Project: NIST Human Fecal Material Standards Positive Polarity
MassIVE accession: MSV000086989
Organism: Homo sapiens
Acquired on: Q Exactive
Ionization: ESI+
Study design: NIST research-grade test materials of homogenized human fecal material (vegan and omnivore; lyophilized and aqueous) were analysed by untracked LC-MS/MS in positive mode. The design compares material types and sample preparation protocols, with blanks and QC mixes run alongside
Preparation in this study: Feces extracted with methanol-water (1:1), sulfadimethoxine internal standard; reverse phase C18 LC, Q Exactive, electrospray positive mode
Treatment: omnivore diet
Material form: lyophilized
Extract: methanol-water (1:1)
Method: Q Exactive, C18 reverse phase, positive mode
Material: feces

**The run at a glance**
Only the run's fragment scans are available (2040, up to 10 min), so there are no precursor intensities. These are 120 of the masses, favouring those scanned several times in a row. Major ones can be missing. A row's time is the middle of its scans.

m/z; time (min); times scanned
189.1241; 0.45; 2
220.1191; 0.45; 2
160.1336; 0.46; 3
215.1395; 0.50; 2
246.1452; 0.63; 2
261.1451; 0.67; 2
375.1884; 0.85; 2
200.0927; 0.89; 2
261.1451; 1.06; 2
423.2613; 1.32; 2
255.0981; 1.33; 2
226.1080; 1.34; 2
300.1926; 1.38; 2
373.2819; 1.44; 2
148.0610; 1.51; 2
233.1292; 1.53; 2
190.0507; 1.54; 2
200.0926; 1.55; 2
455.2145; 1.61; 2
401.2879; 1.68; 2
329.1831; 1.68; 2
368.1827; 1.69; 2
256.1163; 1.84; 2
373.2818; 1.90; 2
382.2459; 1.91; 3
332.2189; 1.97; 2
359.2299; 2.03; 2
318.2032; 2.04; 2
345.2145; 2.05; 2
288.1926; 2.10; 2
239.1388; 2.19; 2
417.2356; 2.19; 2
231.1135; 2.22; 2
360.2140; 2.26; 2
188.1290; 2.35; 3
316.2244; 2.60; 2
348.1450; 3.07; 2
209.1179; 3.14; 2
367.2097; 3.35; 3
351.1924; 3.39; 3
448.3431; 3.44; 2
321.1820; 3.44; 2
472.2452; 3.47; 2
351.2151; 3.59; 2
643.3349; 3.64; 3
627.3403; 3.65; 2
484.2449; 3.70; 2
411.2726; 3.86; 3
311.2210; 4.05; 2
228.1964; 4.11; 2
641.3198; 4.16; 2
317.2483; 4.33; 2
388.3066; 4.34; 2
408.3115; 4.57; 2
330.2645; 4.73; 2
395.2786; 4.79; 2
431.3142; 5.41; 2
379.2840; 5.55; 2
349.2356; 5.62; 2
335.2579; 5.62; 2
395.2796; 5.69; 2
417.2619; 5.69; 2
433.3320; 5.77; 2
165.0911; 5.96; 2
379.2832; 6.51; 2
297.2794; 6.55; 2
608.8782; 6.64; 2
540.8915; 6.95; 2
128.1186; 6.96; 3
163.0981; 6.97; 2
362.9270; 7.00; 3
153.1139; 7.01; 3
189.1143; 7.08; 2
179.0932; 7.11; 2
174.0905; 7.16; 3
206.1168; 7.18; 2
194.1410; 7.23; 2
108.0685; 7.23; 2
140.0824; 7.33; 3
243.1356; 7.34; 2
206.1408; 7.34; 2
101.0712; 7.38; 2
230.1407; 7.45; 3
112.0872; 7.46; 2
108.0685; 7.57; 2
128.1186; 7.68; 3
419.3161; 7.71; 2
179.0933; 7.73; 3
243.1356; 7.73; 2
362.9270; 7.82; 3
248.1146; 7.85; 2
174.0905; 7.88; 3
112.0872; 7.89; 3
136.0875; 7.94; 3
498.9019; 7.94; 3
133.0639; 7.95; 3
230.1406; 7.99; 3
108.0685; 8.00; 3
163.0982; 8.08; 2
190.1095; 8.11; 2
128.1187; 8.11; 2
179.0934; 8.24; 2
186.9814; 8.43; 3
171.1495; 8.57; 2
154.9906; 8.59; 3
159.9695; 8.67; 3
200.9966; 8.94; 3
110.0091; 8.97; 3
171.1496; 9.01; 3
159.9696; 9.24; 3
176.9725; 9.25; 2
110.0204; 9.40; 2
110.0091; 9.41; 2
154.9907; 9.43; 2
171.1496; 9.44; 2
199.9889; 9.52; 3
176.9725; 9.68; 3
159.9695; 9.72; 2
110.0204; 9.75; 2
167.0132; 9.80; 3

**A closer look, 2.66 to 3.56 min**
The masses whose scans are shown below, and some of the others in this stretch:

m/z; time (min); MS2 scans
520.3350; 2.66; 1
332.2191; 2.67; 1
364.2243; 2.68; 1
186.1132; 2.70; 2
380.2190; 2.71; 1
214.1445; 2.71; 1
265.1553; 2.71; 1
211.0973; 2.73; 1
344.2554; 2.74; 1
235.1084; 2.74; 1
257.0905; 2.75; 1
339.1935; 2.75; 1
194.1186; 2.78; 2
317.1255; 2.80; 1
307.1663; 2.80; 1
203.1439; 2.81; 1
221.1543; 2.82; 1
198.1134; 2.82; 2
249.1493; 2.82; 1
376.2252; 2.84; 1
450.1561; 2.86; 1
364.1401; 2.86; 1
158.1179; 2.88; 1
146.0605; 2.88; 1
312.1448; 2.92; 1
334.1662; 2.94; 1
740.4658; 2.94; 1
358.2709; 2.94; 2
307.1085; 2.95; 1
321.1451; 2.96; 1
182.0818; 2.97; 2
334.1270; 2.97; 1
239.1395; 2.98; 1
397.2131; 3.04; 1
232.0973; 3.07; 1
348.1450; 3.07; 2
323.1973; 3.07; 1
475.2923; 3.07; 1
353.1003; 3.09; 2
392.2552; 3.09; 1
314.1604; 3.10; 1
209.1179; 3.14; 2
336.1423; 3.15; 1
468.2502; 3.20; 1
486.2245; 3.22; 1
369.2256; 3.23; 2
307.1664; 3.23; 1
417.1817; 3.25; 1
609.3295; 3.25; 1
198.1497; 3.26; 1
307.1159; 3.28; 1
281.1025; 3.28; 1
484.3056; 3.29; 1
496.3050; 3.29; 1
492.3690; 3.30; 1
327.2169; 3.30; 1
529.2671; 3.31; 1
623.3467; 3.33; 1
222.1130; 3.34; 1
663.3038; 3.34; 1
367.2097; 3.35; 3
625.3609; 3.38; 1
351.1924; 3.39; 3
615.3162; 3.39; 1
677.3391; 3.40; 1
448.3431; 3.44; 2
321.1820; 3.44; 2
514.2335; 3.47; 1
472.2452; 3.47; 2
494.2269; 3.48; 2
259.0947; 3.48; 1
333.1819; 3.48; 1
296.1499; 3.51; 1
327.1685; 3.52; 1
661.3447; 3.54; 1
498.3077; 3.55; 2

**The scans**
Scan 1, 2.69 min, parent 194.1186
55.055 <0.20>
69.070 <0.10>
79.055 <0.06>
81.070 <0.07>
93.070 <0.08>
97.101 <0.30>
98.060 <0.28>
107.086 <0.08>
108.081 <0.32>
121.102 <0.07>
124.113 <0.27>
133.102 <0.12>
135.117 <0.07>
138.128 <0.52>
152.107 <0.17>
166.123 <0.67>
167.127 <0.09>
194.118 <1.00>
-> Likely formula C11H15NO2 ([M+H]+, ion C11H16NO2+).
Peak formulas, by exact mass: m/z 55.055 C4H7+; m/z 69.070 C5H9+; m/z 79.055 C6H7+; m/z 81.070 C6H9+; m/z 93.070 C7H9+; m/z 97.101 C7H13+ (loss of C4H3NO2); m/z 98.060 C5H8NO+ (loss of C6H8O); m/z 107.086 C8H11+ (loss of C3H5NO2); m/z 108.081 C7H10N+ (loss of C4H6O2); m/z 121.102 C9H13+ (loss of C2H3NO2); m/z 124.113 C8H14N+ (loss of C3H2O2); m/z 133.102 C10H13+ (loss of CH3NO2); m/z 135.117 C10H15+ (loss of CHNO2); m/z 138.128 C9H16N+ (loss of C2O2); m/z 152.107 C9H14NO+ (loss of C2H2O); m/z 166.123 C10H16NO+ (loss of CO); m/z 194.118 C11H16NO2+ precursor

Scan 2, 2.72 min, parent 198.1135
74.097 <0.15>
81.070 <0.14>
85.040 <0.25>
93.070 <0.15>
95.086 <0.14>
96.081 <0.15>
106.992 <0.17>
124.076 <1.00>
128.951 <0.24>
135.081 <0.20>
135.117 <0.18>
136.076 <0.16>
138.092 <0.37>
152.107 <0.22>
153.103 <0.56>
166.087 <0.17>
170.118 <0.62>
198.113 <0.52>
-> Ion formula C10H16NO3+; adduct and structure open.
Peak formulas, by exact mass: m/z 74.097 C4H12N+; m/z 81.070 C6H9+; m/z 93.070 C7H9+; m/z 95.086 C7H11+; m/z 96.081 C6H10N+; m/z 124.076 C7H10NO+ (loss of C3H6O2); m/z 135.081 C9H11O+ (loss of CH5NO2); m/z 136.076 C8H10NO+ (loss of C2H6O2); m/z 138.092 C8H12NO+ (loss of C2H4O2); m/z 152.107 C9H14NO+ (loss of CH2O2); m/z 166.087 C9H12NO2+ (loss of CH4O); m/z 170.118 C9H16NO2+ (loss of CO); m/z 198.113 C10H16NO3+ precursor

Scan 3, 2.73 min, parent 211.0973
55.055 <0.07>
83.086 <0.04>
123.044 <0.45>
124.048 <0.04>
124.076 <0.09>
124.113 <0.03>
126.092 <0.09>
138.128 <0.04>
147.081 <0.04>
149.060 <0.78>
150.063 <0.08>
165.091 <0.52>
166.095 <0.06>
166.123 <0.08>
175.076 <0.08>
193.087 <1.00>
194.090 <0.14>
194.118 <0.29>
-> Likely formula C11H14O4 ([M+H]+, ion C11H15O4+).
Candidates for C11H14O4 [M+H]+, with the chance of each: O=C(O)CCCCc1cc(O)cc(O)c1: 0.42; 5-34DiHydroxyPhenylValeric acid, O=C(O)CCCCc1ccc(O)c(O)c1: 0.08; something else: 0.50
Peak formulas, by exact mass: m/z 55.055 C4H7+; m/z 83.086 C6H11+; m/z 123.044 C7H7O2+ (loss of C4H8O2); m/z 149.060 C9H9O2+ (loss of C2H6O2); m/z 165.091 C10H13O2+ (loss of CH2O2); m/z 175.076 C11H11O2+ (loss of 2 H2O); m/z 193.087 C11H13O3+ (loss of H2O)

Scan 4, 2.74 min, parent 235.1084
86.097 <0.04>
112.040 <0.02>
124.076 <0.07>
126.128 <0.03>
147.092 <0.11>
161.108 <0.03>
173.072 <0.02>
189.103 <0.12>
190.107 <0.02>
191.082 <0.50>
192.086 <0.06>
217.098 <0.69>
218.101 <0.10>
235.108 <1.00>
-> Ion formula C12H15N2O3+; adduct and structure open.
Peak formulas, by exact mass: m/z 124.076 C7H10NO+; m/z 147.092 C9H11N2+ (loss of C3H4O3); m/z 161.108 C10H13N2+ (loss of C2H2O3); m/z 189.103 C11H13N2O+ (loss of CH2O2); m/z 191.082 C10H11N2O2+ (loss of C2H4O); m/z 217.098 C12H13N2O2+ (loss of H2O); m/z 235.108 C12H15N2O3+ precursor

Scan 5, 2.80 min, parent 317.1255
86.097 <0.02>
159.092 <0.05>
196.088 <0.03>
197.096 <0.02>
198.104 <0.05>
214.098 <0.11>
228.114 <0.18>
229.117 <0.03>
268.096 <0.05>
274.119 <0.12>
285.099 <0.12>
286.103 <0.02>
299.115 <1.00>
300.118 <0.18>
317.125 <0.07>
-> Likely formula C15H16N4O4 ([M+H]+, ion C15H17N4O4+). Likely class: Pteridines and derivatives.
Peak formulas, by exact mass: m/z 159.092 C10H11N2+; m/z 198.104 C12H12N3+; m/z 214.098 C12H12N3O+; m/z 228.114 C13H14N3O+ (loss of C2H3NO3); m/z 274.119 C14H16N3O3+ (loss of HNCO); m/z 285.099 C14H13N4O3+ (loss of CH4O); m/z 299.115 C15H15N4O3+ (loss of H2O); m/z 317.125 C15H17N4O4+ precursor

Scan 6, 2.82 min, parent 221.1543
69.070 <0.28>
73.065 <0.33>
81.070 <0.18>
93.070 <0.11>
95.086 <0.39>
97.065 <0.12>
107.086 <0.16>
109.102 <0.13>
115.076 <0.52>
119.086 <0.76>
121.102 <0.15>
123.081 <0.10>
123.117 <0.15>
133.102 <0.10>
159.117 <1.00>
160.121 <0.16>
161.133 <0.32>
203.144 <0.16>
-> Likely formula C14H20O2 ([M+H]+, ion C14H21O2+).
Peak formulas, by exact mass: m/z 69.070 C5H9+; m/z 73.065 C4H9O+; m/z 81.070 C6H9+; m/z 93.070 C7H9+; m/z 95.086 C7H11+; m/z 97.065 C6H9O+; m/z 107.086 C8H11+; m/z 109.102 C8H13+; m/z 115.076 C6H11O2+; m/z 119.086 C9H11+; m/z 121.102 C9H13+; m/z 123.081 C8H11O+ (loss of C6H10O); m/z 123.117 C9H15+ (loss of C5H6O2); m/z 133.102 C10H13+ (loss of C4H8O2); m/z 159.117 C12H15+ (loss of C2H6O2); m/z 161.133 C12H17+ (loss of C2H4O2); m/z 203.144 C14H19O+ (loss of H2O)

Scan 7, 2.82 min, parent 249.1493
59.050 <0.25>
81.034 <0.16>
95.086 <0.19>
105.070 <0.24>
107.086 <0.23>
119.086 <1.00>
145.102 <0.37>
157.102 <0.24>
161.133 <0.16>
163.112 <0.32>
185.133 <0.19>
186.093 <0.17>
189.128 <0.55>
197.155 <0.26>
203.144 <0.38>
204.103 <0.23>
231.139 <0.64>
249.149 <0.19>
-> Ion formula C15H21O3+; adduct and structure open.
Peak formulas, by exact mass: m/z 59.050 C3H7O+; m/z 81.034 C5H5O+; m/z 95.086 C7H11+; m/z 105.070 C8H9+; m/z 107.086 C8H11+; m/z 119.086 C9H11+; m/z 145.102 C11H13+; m/z 157.102 C12H13+ (loss of C3H8O3); m/z 161.133 C12H17+ (loss of C3H4O3); m/z 163.112 C11H15O+ (loss of C4H6O2); m/z 185.133 C14H17+ (loss of CH2O2 + H2O); m/z 189.128 C13H17O+ (loss of C2H4O2); m/z 203.144 C14H19O+ (loss of CH2O2); m/z 231.139 C15H19O2+ (loss of H2O); m/z 249.149 C15H21O3+ precursor

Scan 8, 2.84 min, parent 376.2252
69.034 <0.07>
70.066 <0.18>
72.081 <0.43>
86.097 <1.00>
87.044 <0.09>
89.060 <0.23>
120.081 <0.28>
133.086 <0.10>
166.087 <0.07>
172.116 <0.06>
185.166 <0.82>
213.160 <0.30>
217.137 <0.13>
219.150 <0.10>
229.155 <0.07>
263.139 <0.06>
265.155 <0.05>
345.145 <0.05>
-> Best ion formula, uncertain: C20H30N3O4+.
Peak formulas, by exact mass: m/z 69.034 C4H5O+; m/z 70.066 C4H8N+; m/z 72.081 C4H10N+; m/z 86.097 C5H12N+; m/z 87.044 C4H7O2+; m/z 120.081 C8H10N+; m/z 166.087 C9H12NO2+; m/z 185.166 C10H21N2O+; m/z 213.160 C11H21N2O2+; m/z 219.150 C13H19N2O+; m/z 229.155 C11H21N2O3+; m/z 263.139 C14H19N2O3+; m/z 265.155 C14H21N2O3+

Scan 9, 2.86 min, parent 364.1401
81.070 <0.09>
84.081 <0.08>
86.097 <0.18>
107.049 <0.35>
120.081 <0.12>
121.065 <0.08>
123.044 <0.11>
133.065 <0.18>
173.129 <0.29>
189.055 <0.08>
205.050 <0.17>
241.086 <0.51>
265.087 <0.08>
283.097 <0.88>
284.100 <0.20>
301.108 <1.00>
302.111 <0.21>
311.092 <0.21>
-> Likely formula C18H18O7 ([M+NH4]+, ion C18H22NO7+).
Peak formulas, by exact mass: m/z 81.070 C6H9+; m/z 107.049 C7H7O+; m/z 121.065 C8H9O+; m/z 123.044 C7H7O2+; m/z 133.065 C9H9O+; m/z 189.055 C11H9O3+; m/z 205.050 C11H9O4+; m/z 241.086 C15H13O3+; m/z 265.087 C17H13O3+; m/z 283.097 C17H15O4+; m/z 301.108 C17H17O5+ (loss of CH5NO2); m/z 311.092 C18H15O5+ (loss of 2 H2O + NH3)

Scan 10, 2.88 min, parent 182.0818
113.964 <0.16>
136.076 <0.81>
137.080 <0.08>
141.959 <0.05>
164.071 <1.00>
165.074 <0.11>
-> Likely formula C9H11NO3 ([M+H]+, ion C9H12NO3+).
Peak formulas, by exact mass: m/z 136.076 C8H10NO+ (loss of CH2O2); m/z 164.071 C9H10NO2+ (loss of H2O)

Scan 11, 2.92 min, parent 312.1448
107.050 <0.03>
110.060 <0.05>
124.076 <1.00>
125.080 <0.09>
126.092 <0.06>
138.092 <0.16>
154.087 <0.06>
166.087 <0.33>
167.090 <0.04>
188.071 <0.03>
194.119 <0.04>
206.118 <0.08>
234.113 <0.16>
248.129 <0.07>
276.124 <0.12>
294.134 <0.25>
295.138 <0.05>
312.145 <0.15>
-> Likely formula C15H21NO6 ([M+H]+, ion C15H22NO6+).
Candidates for C15H21NO6 [M+H]+, with the chance of each: Domoic acid, CC(=CC=CC(C)C(=O)O)C1CNC(C(=O)O)C1CC(=O)O: 0.10; something else: 0.90
Peak formulas, by exact mass: m/z 110.060 C6H8NO+; m/z 124.076 C7H10NO+; m/z 126.092 C7H12NO+; m/z 138.092 C8H12NO+; m/z 154.087 C8H12NO2+; m/z 166.087 C9H12NO2+; m/z 206.118 C12H16NO2+; m/z 234.113 C13H16NO3+ (loss of C2H6O3); m/z 248.129 C14H18NO3+ (loss of CH2O2 + H2O); m/z 276.124 C15H18NO4+ (loss of 2 H2O); m/z 294.134 C15H20NO5+ (loss of H2O); m/z 312.145 C15H22NO6+ precursor

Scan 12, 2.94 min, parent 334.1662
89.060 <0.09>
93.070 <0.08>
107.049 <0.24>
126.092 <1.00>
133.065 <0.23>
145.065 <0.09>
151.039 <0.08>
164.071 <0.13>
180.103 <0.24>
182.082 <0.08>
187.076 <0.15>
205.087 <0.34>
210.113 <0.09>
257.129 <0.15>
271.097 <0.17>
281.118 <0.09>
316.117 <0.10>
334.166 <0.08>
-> Likely formula C18H23NO5 ([M+H]+, ion C18H24NO5+).
Peak formulas, by exact mass: m/z 93.070 C7H9+; m/z 107.049 C7H7O+; m/z 126.092 C7H12NO+; m/z 133.065 C9H9O+; m/z 145.065 C10H9O+; m/z 151.039 C8H7O3+; m/z 164.071 C9H10NO2+; m/z 180.103 C10H14NO2+; m/z 182.082 C9H12NO3+; m/z 187.076 C12H11O2+; m/z 205.087 C12H13O3+; m/z 210.113 C11H16NO3+; m/z 271.097 C16H15O4+; m/z 281.118 C18H17O3+ (loss of 2 H2O + NH3); m/z 334.166 C18H24NO5+ precursor

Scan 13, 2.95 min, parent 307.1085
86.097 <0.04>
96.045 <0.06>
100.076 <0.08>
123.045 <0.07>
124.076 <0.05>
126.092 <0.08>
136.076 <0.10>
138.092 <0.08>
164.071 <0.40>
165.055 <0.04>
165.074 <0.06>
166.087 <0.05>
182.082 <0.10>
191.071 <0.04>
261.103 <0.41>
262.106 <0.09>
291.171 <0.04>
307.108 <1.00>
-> Best ion formula, uncertain: C18H15N2O3+.
Peak formulas, by exact mass: m/z 96.045 C5H6NO+; m/z 123.045 C7H7O2+; m/z 136.076 C8H10NO+; m/z 164.071 C9H10NO2+; m/z 165.055 C9H9O3+; m/z 191.071 C11H11O3+; m/z 261.103 C17H13N2O+ (loss of CH2O2); m/z 307.108 C18H15N2O3+ precursor

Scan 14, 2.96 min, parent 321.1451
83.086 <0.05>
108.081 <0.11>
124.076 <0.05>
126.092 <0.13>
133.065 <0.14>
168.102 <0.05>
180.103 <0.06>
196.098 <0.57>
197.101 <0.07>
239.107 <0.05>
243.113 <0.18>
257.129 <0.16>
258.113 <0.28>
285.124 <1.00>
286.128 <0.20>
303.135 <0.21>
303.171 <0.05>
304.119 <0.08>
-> Best ion formula, uncertain: C16H21N2O5+.
Peak formulas, by exact mass: m/z 83.086 C6H11+; m/z 108.081 C7H10N+; m/z 124.076 C7H10NO+; m/z 126.092 C7H12NO+; m/z 133.065 C9H9O+; m/z 168.102 C9H14NO2+; m/z 180.103 C10H14NO2+; m/z 196.098 C10H14NO3+; m/z 243.113 C14H15N2O2+ (loss of C2H6O3); m/z 257.129 C15H17N2O2+ (loss of CH2O2 + H2O); m/z 258.113 C15H16NO3+ (loss of CH5NO2); m/z 285.124 C16H17N2O3+ (loss of 2 H2O); m/z 303.135 C16H19N2O4+ (loss of H2O); m/z 304.119 C16H18NO5+ (loss of NH3)

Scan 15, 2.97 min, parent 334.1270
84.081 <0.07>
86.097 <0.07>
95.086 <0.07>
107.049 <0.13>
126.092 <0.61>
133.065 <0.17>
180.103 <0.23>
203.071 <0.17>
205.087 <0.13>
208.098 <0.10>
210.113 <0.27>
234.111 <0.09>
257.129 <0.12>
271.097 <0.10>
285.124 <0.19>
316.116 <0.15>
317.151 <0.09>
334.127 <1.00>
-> Comes out with scan 11, and together they fit one molecule, C15H21NO6, as [M+H]+ there and [M+Na]+ here. That would make the ion C15H21NNaO6+.
Peak formulas, by exact mass: m/z 84.081 C5H10N+; m/z 86.097 C5H12N+; m/z 95.086 C7H11+; m/z 107.049 C7H7O+; m/z 126.092 C7H12NO+; m/z 133.065 C9H9O+; m/z 180.103 C10H14NO2+; m/z 203.071 C12H11O3+; m/z 205.087 C12H13O3+; m/z 208.098 C11H14NO3+; m/z 210.113 C11H16NO3+; m/z 234.111 C11H17NNaO3+; m/z 316.116 C15H19NNaO5+ (loss of H2O); m/z 334.127 C15H21NNaO6+ precursor

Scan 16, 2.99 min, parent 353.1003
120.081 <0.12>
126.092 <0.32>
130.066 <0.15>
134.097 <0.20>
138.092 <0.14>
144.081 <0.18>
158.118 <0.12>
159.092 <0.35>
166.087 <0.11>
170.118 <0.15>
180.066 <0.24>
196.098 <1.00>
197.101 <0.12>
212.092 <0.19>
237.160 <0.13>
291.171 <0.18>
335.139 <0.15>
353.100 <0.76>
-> By mass alone: 170.118 C9H16NO2+, 159.092 C10H11N2+, 158.118 C8H16NO2+, 144.081 C10H10N+, 138.092 C8H12NO+, 134.097 C9H12N+, 130.066 C9H8N+, 126.092 C7H12NO+, 120.081 C8H10N+.

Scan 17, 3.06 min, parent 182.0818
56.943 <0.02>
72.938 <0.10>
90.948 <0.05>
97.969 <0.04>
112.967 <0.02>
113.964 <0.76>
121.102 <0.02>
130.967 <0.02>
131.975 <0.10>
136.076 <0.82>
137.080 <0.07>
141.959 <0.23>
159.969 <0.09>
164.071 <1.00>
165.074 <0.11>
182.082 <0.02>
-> Best ion formula, uncertain: C9H12NO3+.
Candidates for C9H11NO3 [M+H]+, with the chance of each: Tyrosine, NC(Cc1ccc(O)cc1)C(=O)O: 0.12; something else: 0.88
Peak formulas, by exact mass: m/z 136.076 C8H10NO+ (loss of CH2O2); m/z 164.071 C9H10NO2+ (loss of H2O); m/z 182.082 C9H12NO3+ precursor

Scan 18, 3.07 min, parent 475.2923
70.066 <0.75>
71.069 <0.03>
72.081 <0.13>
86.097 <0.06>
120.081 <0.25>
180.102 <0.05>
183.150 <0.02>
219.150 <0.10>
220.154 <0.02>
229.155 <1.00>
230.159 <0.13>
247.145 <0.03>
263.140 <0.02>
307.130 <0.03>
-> Likely formula C25H38N4O5 ([M+H]+, ion C25H39N4O5+). Likely class: Polypeptides.
Candidates for C25H38N4O5 [M+H]+, with the chance of each: CCC(C)C(NC(=O)C1CCCN1C(=O)C(Cc1ccccc1)NC(=O)C(N)C(C)C)C(=O)O (in silico): 0.08; CC(C)CC(NC(=O)C1CCCN1C(=O)C(Cc1ccccc1)NC(=O)C(N)C(C)C)C(=O)O (in silico): 0.07; something else: 0.85
Peak formulas, by exact mass: m/z 70.066 C4H8N+; m/z 72.081 C4H10N+; m/z 86.097 C5H12N+; m/z 120.081 C8H10N+; m/z 180.102 C10H14NO2+; m/z 219.150 C13H19N2O+; m/z 229.155 C11H21N2O3+

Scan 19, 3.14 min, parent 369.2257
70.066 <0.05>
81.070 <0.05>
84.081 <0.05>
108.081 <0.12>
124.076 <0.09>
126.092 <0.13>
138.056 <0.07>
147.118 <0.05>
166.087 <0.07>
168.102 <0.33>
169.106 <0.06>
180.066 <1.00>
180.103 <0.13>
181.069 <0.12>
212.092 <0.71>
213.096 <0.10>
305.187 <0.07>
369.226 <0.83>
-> By mass alone: 138.056 C7H8NO2+, 126.092 C7H12NO+, 124.076 C7H10NO+, 108.081 C7H10N+, 84.081 C5H10N+, 81.070 C6H9+.

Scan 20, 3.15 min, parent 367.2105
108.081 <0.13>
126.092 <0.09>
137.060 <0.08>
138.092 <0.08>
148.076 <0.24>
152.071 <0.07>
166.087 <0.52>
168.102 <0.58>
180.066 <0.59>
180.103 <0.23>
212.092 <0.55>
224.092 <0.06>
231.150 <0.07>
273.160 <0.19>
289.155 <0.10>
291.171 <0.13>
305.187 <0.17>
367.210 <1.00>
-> Best ion formula, uncertain: C18H32NaO6+. Another ion of the same compound would help confirm this. Much of the strong signal is not assigned to this ion.

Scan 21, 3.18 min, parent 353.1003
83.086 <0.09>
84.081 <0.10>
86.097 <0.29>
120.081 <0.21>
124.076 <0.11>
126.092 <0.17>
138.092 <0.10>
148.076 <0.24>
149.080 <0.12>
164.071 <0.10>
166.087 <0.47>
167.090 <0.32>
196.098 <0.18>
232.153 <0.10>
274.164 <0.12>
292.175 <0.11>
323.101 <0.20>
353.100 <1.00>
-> By mass alone: 138.092 C8H12NO+, 126.092 C7H12NO+, 124.076 C7H10NO+, 120.081 C8H10N+, 86.097 C5H12N+, 84.081 C5H10N+, 83.086 C6H11+.

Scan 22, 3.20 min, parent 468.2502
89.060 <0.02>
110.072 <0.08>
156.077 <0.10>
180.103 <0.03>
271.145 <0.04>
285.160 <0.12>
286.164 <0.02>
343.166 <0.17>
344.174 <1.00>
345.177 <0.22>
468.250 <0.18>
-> Ion formula C26H34N3O5+; adduct and structure open. Possibly formed in the source.
Peak formulas, by exact mass: m/z 110.072 C5H8N3+; m/z 156.077 C6H10N3O2+; m/z 271.145 C16H19N2O2+; m/z 285.160 C17H21N2O2+; m/z 343.166 C19H23N2O4+; m/z 344.174 C19H24N2O4+•; m/z 468.250 C26H34N3O5+ precursor

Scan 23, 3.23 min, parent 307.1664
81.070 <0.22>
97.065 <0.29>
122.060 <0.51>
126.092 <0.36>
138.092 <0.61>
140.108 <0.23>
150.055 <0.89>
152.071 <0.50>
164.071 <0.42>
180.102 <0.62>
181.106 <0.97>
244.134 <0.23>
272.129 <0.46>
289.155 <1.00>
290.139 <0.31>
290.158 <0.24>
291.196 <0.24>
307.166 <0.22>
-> Best ion formula, uncertain: C16H23N2O4+.
Peak formulas, by exact mass: m/z 81.070 C6H9+; m/z 97.065 C6H9O+; m/z 122.060 C7H8NO+; m/z 126.092 C7H12NO+; m/z 138.092 C8H12NO+; m/z 140.108 C8H14NO+; m/z 150.055 C8H8NO2+; m/z 152.071 C8H10NO2+; m/z 164.071 C9H10NO2+; m/z 180.102 C10H14NO2+; m/z 244.134 C15H18NO2+ (loss of CH5NO2); m/z 272.129 C16H18NO3+ (loss of H2O + NH3); m/z 289.155 C16H21N2O3+ (loss of H2O); m/z 290.139 C16H20NO4+ (loss of NH3); m/z 307.166 C16H23N2O4+ precursor

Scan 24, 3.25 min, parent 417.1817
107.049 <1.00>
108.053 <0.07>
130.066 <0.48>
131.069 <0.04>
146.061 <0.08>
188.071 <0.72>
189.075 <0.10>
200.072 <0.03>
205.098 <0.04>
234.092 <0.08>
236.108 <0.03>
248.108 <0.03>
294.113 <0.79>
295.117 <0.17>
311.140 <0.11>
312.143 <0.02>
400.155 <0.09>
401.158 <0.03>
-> Likely formula C25H24N2O4 ([M+H]+, ion C25H25N2O4+).
Peak formulas, by exact mass: m/z 107.049 C7H7O+; m/z 130.066 C9H8N+; m/z 146.061 C9H8NO+; m/z 188.071 C11H10NO2+; m/z 205.098 C11H13N2O2+; m/z 234.092 C16H12NO+; m/z 294.113 C18H16NO3+; m/z 311.140 C18H19N2O3+; m/z 400.155 C25H22NO4+ (loss of NH3)

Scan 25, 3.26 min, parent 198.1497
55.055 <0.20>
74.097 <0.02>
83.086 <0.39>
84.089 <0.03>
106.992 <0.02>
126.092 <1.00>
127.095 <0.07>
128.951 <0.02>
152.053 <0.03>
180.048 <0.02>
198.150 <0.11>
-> Ion formula C11H20NO2+; adduct and structure open.
Peak formulas, by exact mass: m/z 55.055 C4H7+; m/z 83.086 C6H11+; m/z 126.092 C7H12NO+ (loss of C4H8O); m/z 198.150 C11H20NO2+ precursor

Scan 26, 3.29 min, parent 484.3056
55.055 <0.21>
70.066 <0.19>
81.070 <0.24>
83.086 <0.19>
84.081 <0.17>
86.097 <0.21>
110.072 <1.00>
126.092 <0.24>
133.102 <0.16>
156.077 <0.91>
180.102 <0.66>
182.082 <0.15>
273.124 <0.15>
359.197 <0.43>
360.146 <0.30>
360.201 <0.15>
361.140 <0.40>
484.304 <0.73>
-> By mass alone: 156.077 C6H10N3O2+, 133.102 C10H13+, 126.092 C7H12NO+, 110.072 C5H8N3+, 86.097 C5H12N+, 84.081 C5H10N+, 83.086 C6H11+, 81.070 C6H9+, 70.066 C4H8N+, 55.055 C4H7+.

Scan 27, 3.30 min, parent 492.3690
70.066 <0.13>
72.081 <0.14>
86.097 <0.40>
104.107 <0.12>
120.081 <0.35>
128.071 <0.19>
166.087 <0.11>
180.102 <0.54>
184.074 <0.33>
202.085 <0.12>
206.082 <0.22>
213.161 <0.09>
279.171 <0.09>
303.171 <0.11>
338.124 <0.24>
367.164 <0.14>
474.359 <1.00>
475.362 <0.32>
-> Formula C29H49NO5 ([M+H]+), rings plus double bonds: 6. No structure assigned.
Peak formulas, by exact mass: m/z 70.066 C4H8N+; m/z 72.081 C4H10N+; m/z 86.097 C5H12N+; m/z 104.107 C5H14NO+; m/z 120.081 C8H10N+; m/z 128.071 C6H10NO2+; m/z 166.087 C9H12NO2+; m/z 180.102 C10H14NO2+; m/z 206.082 C11H12NO3+; m/z 474.359 C29H48NO4+ (loss of H2O)

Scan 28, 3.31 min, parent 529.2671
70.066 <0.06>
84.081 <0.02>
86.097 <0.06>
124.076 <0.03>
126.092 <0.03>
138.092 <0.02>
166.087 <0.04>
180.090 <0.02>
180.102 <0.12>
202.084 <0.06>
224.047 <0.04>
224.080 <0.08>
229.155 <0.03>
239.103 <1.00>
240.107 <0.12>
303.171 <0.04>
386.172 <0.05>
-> By mass alone: 86.097 C5H12N+, 70.066 C4H8N+. Formula candidates: C27H37N4O7+, score 0.13.

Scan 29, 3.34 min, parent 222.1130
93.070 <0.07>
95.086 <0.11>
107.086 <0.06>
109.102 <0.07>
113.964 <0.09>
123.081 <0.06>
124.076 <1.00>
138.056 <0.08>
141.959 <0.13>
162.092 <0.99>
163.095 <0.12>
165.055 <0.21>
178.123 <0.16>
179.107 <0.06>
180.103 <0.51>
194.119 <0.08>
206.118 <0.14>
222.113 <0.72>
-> Ion formula C12H16NO3+; adduct and structure open.
Peak formulas, by exact mass: m/z 93.070 C7H9+; m/z 95.086 C7H11+; m/z 107.086 C8H11+; m/z 109.102 C8H13+; m/z 123.081 C8H11O+ (loss of C4H5NO2); m/z 124.076 C7H10NO+ (loss of C5H6O2); m/z 138.056 C7H8NO2+ (loss of C5H8O); m/z 162.092 C10H12NO+ (loss of C2H4O2); m/z 165.055 C9H9O3+ (loss of C3H7N); m/z 178.123 C11H16NO+ (loss of CO2); m/z 179.107 C11H15O2+ (loss of HNCO); m/z 180.103 C10H14NO2+ (loss of C2H2O); m/z 194.119 C11H16NO2+ (loss of CO); m/z 222.113 C12H16NO3+ precursor

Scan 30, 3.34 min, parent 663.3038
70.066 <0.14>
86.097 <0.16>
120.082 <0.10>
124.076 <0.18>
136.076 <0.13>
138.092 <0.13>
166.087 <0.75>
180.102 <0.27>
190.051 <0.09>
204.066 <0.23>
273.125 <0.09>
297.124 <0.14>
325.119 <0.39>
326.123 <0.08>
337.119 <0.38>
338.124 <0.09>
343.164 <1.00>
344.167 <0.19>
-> Likely formula C35H42N4O9 ([M+H]+, ion C35H43N4O9+).
Candidates for C35H42N4O9 [M+H]+, with the chance of each: COC(=O)C1C(=O)c2c([nH]c(Cc3[nH]c(C=O)c(C)c3CCO)c2C)C1c1[nH]c(CC2NC(=O)C(CCO)=C2C)c(C)c1CCC(=O)O (in silico): 0.13; CC(=O)CCc1c(C2c3[nH]c(Cc4[nH]c(C=O)c(C)c4CCO)c(C)c3C(=O)C2C(=O)O)[nH]c(CC2NC(=O)C(C(O)CO)=C2C)c1C: 0.03; something else: 0.84
Peak formulas, by exact mass: m/z 70.066 C4H8N+; m/z 86.097 C5H12N+; m/z 120.082 C8H10N+; m/z 124.076 C7H10NO+; m/z 136.076 C8H10NO+; m/z 138.092 C8H12NO+; m/z 166.087 C9H12NO2+; m/z 180.102 C10H14NO2+; m/z 190.051 C10H8NO3+; m/z 204.066 C11H10NO3+; m/z 273.125 C15H17N2O3+; m/z 297.124 C17H17N2O3+; m/z 325.119 C18H17N2O4+; m/z 337.119 C19H17N2O4+; m/z 343.164 C16H25NO7+•

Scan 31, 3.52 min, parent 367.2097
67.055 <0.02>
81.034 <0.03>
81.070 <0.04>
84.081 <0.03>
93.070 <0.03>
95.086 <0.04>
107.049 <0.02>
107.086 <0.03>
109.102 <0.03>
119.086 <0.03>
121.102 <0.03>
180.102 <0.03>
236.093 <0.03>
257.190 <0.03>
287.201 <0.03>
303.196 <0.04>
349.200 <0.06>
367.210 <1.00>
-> Precursor loses H2O to 349.200. By mass alone: 121.102 C9H13+, 119.086 C9H11+, 109.102 C8H13+, 107.086 C8H11+, 107.049 C7H7O+, 95.086 C7H11+, 93.070 C7H9+, 84.081 C5H10N+, 81.070 C6H9+, 81.034 C5H5O+, 67.055 C5H7+.

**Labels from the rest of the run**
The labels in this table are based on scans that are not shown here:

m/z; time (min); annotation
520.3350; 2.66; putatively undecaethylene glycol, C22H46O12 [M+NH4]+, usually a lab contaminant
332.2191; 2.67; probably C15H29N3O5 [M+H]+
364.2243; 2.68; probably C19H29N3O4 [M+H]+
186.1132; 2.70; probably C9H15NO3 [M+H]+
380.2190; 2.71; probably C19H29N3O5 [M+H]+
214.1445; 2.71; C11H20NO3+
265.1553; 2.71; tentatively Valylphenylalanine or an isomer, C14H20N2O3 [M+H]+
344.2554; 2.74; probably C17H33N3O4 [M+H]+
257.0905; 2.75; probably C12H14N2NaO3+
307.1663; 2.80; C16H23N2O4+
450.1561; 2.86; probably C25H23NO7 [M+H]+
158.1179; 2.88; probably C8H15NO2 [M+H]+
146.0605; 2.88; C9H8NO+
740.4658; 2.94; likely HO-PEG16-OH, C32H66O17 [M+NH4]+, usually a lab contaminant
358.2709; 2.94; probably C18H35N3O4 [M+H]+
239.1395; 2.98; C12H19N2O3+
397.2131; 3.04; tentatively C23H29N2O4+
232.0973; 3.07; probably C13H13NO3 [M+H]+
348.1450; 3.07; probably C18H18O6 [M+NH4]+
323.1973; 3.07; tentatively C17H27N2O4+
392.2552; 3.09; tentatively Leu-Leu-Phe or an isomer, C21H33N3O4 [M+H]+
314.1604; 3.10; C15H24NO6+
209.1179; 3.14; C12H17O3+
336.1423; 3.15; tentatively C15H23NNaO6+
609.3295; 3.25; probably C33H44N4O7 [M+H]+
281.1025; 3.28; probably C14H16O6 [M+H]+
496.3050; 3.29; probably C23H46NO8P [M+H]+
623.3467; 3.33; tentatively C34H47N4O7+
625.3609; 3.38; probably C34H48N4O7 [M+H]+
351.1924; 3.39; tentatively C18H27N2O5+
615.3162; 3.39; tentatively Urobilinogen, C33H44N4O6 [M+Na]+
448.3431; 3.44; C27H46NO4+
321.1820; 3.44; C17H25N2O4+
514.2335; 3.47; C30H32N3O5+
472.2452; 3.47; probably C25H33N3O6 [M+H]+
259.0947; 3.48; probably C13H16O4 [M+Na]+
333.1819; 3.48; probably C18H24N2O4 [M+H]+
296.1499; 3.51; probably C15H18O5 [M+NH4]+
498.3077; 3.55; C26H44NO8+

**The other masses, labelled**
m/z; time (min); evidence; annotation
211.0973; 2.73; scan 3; probably C11H14O4 [M+H]+
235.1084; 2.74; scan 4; C12H15N2O3+
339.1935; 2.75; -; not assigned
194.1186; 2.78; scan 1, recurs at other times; probably C11H15NO2 [M+H]+ (perhaps background, or a peak's tail)
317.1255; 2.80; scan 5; probably C15H16N4O4 [M+H]+
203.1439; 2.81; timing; probably [M+H-H2O]+ of the molecule that gives 221.1543 (C14H20O2)
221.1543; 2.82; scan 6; probably C14H20O2 [M+H]+
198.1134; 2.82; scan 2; C10H16NO3+
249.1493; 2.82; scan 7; C15H21O3+
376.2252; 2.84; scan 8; tentatively C20H30N3O4+
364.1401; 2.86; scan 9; probably C18H18O7 [M+NH4]+
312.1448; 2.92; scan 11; probably C15H21NO6 [M+H]+
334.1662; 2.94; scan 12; probably C18H23NO5 [M+H]+
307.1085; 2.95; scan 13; tentatively C18H15N2O3+
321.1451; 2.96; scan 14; tentatively C16H21N2O5+
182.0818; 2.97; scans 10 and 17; probably C9H11NO3 [M+H]+
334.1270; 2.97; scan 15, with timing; probably [M+Na]+ of the molecule that gives 312.1448 (C15H21NO6)
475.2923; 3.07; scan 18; probably C25H38N4O5 [M+H]+
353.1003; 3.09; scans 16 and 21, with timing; probably [M+Na]+ of the molecule that gives 348.1450 (C18H18O6)
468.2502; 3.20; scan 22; probably C26H34N3O5+
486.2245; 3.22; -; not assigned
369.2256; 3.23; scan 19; not assigned
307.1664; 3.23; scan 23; tentatively C16H23N2O4+
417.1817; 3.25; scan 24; probably C25H24N2O4 [M+H]+
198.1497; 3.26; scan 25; C11H20NO2+
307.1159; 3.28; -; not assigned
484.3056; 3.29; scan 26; not assigned
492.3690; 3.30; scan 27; probably C29H49NO5 [M+H]+
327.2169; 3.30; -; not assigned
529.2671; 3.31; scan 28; not assigned
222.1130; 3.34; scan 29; C12H16NO3+
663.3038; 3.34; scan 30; probably C35H42N4O9 [M+H]+
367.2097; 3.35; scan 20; tentatively C18H32NaO6+ (the spectrum may be mixed)
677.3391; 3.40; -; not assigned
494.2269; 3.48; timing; probably [M+Na]+ of the molecule that gives 472.2452 (C25H33N3O6)
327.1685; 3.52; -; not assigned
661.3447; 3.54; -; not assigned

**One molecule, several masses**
- At 2.82 min, 2 masses probably come from one molecule, C14H20O2: 221.1543 [M+H]+ and 203.1439 [M+H-H2O]+.
- At 2.92 min, 2 masses probably come from one molecule, C15H21NO6: 312.1448 [M+H]+ and 334.1270 [M+Na]+.
- At 3.07 min, 2 masses probably come from one molecule, C18H18O6: 348.1450 [M+NH4]+ and 353.1003 [M+Na]+.
- At 3.47 min, 2 masses probably come from one molecule, C25H33N3O6: 472.2452 [M+H]+ and 494.2269 [M+Na]+.